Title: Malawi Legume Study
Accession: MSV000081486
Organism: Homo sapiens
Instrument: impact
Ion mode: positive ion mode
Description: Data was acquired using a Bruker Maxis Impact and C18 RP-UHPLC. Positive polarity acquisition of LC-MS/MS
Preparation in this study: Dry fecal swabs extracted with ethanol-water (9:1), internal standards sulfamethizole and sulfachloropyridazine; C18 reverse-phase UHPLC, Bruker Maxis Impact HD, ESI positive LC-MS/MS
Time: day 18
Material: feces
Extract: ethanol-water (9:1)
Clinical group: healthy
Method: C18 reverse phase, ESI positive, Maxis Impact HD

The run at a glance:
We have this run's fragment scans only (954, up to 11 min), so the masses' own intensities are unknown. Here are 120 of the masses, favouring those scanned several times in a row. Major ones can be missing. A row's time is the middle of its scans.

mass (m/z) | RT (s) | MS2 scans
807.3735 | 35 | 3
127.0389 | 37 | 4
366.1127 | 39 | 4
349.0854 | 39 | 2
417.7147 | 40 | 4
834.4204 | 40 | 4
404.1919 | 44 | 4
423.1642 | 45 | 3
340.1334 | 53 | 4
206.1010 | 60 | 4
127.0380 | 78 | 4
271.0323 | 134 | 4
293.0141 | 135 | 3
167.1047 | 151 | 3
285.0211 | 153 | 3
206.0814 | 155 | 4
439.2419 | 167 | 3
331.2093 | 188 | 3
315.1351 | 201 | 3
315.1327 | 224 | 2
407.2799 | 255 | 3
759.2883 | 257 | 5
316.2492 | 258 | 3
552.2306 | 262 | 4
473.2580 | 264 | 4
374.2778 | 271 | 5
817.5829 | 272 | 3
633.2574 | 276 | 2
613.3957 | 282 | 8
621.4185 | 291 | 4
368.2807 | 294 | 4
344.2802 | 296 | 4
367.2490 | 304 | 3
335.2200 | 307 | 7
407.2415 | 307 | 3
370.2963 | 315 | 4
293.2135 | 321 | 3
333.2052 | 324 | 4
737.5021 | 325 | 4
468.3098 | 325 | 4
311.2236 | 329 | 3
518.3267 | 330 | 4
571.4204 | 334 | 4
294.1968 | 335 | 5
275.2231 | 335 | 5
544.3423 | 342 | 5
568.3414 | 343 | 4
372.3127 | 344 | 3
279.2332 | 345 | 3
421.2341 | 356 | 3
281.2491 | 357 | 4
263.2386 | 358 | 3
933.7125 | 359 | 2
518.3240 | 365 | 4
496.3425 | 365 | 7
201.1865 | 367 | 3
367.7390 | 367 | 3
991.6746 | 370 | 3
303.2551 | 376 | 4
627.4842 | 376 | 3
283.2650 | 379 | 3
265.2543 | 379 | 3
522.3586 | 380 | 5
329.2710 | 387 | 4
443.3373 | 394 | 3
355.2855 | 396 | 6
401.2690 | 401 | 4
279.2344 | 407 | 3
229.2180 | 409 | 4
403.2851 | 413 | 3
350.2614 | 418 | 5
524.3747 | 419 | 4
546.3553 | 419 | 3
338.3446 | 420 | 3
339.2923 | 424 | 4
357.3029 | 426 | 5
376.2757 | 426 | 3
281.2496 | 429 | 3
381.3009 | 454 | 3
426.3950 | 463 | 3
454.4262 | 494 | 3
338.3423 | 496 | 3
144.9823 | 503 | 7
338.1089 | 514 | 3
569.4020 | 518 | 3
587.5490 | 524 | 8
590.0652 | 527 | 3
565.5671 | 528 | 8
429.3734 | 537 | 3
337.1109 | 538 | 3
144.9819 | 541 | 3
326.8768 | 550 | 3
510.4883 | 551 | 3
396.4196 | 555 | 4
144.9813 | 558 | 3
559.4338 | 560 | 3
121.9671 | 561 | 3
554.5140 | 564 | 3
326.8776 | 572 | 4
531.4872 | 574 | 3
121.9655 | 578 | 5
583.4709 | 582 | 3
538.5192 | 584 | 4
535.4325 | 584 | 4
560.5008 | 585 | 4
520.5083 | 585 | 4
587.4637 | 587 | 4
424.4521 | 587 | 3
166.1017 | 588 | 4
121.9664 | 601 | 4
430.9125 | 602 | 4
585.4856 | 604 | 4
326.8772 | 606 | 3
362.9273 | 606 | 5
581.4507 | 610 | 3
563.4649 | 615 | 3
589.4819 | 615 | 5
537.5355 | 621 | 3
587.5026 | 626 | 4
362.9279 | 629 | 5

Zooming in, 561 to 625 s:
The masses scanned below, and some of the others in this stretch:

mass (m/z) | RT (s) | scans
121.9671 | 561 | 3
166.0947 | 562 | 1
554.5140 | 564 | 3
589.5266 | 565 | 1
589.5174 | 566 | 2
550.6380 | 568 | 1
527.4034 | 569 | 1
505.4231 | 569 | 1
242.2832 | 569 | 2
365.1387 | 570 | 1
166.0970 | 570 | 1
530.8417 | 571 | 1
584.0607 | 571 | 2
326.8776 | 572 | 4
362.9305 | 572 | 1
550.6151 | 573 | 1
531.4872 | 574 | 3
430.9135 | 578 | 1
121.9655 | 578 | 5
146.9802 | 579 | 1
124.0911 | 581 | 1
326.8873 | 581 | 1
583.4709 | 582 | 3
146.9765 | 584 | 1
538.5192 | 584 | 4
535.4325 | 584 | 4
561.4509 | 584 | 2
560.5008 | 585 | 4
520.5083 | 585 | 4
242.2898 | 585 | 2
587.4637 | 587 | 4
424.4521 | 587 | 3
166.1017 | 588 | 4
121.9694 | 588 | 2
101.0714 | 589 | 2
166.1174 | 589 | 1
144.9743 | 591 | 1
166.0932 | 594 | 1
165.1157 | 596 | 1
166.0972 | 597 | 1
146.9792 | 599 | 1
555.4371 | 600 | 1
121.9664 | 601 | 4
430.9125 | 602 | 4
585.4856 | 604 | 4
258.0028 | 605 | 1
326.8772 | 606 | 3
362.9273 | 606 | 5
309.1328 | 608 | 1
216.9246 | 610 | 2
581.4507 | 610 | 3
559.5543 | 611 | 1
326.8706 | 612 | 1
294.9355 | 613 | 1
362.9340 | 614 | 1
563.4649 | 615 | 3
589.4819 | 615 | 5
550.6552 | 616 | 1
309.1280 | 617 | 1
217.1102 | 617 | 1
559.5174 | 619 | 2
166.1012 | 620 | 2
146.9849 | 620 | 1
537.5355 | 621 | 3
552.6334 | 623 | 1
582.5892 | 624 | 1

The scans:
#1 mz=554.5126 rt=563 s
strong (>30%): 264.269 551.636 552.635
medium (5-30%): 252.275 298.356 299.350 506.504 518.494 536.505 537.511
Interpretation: Composition C34H68NO4+; not identified further. Much of the strong signal is not assigned to this ion.

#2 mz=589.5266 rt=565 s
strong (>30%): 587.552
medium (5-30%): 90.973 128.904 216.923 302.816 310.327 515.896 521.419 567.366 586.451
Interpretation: Best ion formula, uncertain: C38H69O4+. This scan alone may not settle the call. Much of the strong signal is not assigned to this ion.

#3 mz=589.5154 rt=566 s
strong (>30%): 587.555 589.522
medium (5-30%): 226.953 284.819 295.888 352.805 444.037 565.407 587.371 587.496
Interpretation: Best ion formula, uncertain: C36H70NaO4+. This ion alone may not settle the call.

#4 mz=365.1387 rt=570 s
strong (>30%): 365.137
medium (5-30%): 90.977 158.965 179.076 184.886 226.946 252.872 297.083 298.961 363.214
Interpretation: Best ion formula, uncertain: C20H22NaO5+. This scan alone may not settle the call.

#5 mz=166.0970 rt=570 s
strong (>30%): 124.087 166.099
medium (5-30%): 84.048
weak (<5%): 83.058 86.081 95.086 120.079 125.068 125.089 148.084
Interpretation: Likely formula C8H11N3O ([M+H]+, ion C8H12N3O+). This scan alone may not settle the call.
Assigned peaks: m/z 166.099 precursor; m/z 124.087 C6H10N3+
Possible structures for C8H11N3O [M+H]+ (probability): CC(=O)Nc1cnc(C)nc1C (in silico): 0.07; N-(2,5-dimethylpyrimidin-4-yl)acetamide, CC(=O)Nc1nc(C)ncc1C (in silico): 0.06; N-(4,6-dimethylpyrimidin-2-yl)acetamide, CC(=O)Nc1nc(C)cc(C)n1: 0.05; 1-(4,6-dimethyl-1,3,5-triazin-2-yl)propan-2-one, CC(=O)Cc1nc(C)nc(C)n1: 0.05; other: 0.77

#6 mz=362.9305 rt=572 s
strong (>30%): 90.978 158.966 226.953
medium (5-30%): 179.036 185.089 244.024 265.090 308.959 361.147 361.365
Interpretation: Reads as inorganic or metal-containing ion. This scan alone may not settle the call.

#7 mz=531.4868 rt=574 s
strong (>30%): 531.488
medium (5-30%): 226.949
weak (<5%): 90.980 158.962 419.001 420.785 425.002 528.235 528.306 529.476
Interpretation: Best ion formula, uncertain: C32H64N2NaO2+. This ion alone may not settle the call.

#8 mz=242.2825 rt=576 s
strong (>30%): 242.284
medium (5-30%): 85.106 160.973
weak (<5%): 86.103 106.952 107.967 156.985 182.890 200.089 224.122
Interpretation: Composition C16H36N+; not identified further. This scan alone may not settle the call.

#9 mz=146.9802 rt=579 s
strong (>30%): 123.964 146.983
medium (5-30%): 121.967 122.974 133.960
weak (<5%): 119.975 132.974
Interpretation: Reads as inorganic or metal-containing ion.

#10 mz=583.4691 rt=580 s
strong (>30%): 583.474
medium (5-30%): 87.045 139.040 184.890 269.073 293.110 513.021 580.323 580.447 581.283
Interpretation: Composition C36H64NaO4+; not identified further. This ion alone may not settle the call.

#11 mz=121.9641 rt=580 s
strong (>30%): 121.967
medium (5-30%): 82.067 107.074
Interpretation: Reads as inorganic or metal-containing ion. This scan alone may not settle the call.

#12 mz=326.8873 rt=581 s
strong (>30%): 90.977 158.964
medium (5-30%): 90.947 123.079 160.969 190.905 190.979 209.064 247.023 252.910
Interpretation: Reads as inorganic or metal-containing ion.

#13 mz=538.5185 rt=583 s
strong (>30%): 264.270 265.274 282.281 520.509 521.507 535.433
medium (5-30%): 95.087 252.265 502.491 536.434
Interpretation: The fragments point to ceramide: Cer 18:1;O2/16:0, C34H67NO3, [M+H]+.
Assigned peaks: m/z 520.509 C34H66NO2+; m/z 282.281 C18H36NO+; m/z 264.270 C18H34N+; m/z 95.087 C7H11+

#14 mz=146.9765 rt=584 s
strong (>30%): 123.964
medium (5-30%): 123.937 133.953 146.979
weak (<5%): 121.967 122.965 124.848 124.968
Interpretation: Reads as inorganic or metal-containing ion.

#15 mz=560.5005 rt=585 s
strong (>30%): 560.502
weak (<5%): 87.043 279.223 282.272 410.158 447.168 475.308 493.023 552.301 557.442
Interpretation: Elutes with scan 13, and together they fit one molecule, C34H67NO3, as [M+H]+ there and [M+Na]+ here. Without that clue: Best ion formula, uncertain: C36H66NO3+. This scan alone may not settle the call.

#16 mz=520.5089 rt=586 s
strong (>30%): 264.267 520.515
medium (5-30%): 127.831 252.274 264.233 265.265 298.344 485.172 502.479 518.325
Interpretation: Elutes with scan 13, and the two masses fit one molecule, C34H67NO3, as [M+H]+ there and [M+H-H2O]+ here. So this ion is probably C34H66NO2+.

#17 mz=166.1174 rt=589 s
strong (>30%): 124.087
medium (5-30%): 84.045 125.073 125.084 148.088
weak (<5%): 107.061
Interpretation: Likely formula C8H12N4 ([M+H]+, ion C8H13N4+). The selected precursor is its M+1 isotope peak.

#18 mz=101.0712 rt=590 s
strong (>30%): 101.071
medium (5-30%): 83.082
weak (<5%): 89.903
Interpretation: Best ion formula, uncertain: C4H9N2O+. This scan alone may not settle the call.

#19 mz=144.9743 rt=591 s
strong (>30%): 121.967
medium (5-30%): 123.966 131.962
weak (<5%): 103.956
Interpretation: Reads as inorganic or metal-containing ion. This scan alone may not settle the call.

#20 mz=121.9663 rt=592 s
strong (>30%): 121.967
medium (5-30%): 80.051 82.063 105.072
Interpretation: Reads as inorganic or metal-containing ion. This scan alone may not settle the call.

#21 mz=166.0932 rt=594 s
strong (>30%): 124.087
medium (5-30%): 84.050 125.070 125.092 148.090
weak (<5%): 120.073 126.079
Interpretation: Best ion formula, uncertain: C10H13O2+. The selected precursor is its M+1 isotope peak.

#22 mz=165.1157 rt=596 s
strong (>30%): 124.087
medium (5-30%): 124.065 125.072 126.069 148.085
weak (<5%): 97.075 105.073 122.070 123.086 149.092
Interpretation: Composition C8H13N4+; not identified further. This scan alone may not settle the call.
Assigned peaks: m/z 124.087 C6H10N3+; m/z 122.070 C6H8N3+; m/z 97.075 C5H9N2+

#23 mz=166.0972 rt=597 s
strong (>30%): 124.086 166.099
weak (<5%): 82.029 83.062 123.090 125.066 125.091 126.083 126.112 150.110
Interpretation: Likely formula C8H11N3O ([M+H]+, ion C8H12N3O+). Likely class: Organonitrogen compounds. This scan alone may not settle the call.
Assigned peaks: m/z 166.099 precursor; m/z 124.086 C6H10N3+; m/z 83.062 C4H7N2+; m/z 82.029 C4H4NO+

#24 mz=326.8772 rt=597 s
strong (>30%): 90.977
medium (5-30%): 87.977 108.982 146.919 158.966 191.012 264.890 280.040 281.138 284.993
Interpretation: Reads as inorganic or metal-containing ion. This scan alone may not settle the call.

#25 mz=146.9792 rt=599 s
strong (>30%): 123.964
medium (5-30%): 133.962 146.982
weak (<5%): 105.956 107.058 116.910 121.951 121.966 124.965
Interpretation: Reads as inorganic or metal-containing ion.

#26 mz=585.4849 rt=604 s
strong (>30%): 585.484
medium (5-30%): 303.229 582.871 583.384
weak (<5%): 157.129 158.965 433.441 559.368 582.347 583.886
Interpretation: Best ion formula, uncertain: C36H66NaO4+. This scan alone may not settle the call.

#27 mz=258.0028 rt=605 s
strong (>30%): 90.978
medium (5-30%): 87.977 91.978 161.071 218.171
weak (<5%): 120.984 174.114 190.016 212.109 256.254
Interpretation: Reads as inorganic or metal-containing ion. This scan alone may not settle the call.

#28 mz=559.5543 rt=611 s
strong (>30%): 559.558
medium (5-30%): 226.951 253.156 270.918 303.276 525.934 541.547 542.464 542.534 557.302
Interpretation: Losses from the precursor: H2O to 541.547. Formula: undetermined. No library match.

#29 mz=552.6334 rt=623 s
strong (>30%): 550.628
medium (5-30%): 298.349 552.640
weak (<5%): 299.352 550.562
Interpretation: Reads as inorganic or metal-containing ion.

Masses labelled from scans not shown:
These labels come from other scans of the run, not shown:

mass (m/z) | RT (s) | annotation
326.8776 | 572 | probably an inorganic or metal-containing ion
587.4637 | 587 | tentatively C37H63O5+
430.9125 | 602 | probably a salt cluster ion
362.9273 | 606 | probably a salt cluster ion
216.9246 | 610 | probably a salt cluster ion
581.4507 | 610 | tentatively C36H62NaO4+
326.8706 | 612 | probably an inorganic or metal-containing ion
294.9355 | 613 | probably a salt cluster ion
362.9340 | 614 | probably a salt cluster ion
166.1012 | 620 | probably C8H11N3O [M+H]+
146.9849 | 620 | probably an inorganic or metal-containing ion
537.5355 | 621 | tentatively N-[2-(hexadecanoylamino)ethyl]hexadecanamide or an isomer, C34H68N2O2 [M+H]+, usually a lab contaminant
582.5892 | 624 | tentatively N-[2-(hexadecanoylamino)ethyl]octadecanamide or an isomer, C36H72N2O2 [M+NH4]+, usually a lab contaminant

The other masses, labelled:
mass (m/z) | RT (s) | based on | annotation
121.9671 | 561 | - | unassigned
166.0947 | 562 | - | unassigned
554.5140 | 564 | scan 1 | probably C34H68NO4+ (the spectrum may be mixed)
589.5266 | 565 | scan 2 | tentatively C38H69O4+ (the spectrum may be mixed)
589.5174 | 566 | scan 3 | tentatively C36H70NaO4+
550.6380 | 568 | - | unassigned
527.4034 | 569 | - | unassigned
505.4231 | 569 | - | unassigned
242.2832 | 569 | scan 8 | probably C16H36N+
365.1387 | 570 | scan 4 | tentatively C20H22NaO5+
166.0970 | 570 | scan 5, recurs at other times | probably C8H11N3O [M+H]+ (perhaps background, or a peak's tail)
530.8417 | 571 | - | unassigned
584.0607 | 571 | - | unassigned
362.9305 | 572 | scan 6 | probably an inorganic or metal-containing ion
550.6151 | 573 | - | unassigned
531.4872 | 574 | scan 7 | tentatively C32H64N2NaO2+
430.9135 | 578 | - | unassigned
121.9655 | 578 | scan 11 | probably an inorganic or metal-containing ion
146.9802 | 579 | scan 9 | probably an inorganic or metal-containing ion
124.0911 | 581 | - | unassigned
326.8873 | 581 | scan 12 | probably an inorganic or metal-containing ion
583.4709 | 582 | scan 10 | probably C36H64NaO4+
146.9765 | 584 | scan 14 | probably an inorganic or metal-containing ion
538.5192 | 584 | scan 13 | Cer 18:1;O2/16:0, C34H67NO3 [M+H]+
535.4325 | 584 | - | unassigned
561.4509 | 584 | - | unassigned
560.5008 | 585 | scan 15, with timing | tentatively C36H66NO3+, though it may just be [M+Na]+ of the molecule that gives 538.5192 (Cer 18:1;O2/16:0)
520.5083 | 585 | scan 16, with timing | probably [M+H-H2O]+ of the molecule that gives 538.5192 (Cer 18:1;O2/16:0)
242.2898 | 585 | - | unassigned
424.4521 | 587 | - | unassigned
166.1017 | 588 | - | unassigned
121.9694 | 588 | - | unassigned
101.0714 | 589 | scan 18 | tentatively C4H9N2O+
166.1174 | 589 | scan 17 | perhaps an isotope peak of C8H13N4+
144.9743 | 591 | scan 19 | probably an inorganic or metal-containing ion
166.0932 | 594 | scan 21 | perhaps an isotope peak of C10H13O2+
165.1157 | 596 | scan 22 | probably C8H13N4+
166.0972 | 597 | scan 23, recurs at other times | probably C8H11N3O [M+H]+ (perhaps background, or a peak's tail)
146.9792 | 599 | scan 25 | probably an inorganic or metal-containing ion
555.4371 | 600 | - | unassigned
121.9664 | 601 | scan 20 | probably an inorganic or metal-containing ion
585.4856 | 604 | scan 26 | tentatively C36H66NaO4+
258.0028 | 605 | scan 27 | probably an inorganic or metal-containing ion
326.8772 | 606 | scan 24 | probably an inorganic or metal-containing ion
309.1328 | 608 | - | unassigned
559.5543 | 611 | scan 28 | unassigned
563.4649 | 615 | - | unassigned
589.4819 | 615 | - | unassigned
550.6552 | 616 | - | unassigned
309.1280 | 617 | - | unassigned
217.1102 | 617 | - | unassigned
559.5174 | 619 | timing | probably [M+Na]+ of the molecule that gives 537.5355 (tentatively N-[2-(hexadecanoylamino)ethyl]hexadecanamide or an isomer), usually a lab contaminant
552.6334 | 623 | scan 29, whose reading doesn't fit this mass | unassigned

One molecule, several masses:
- At 584 s, 2 masses probably come from one molecule, Cer 18:1;O2/16:0 (C34H67NO3): 538.5192 [M+H]+ and 520.5083 [M+H-H2O]+.
- At 621 s, 2 masses probably come from one molecule, tentatively N-[2-(hexadecanoylamino)ethyl]hexadecanamide or an isomer (C34H68N2O2), usually a lab contaminant: 537.5355 [M+H]+ and 559.5174 [M+Na]+.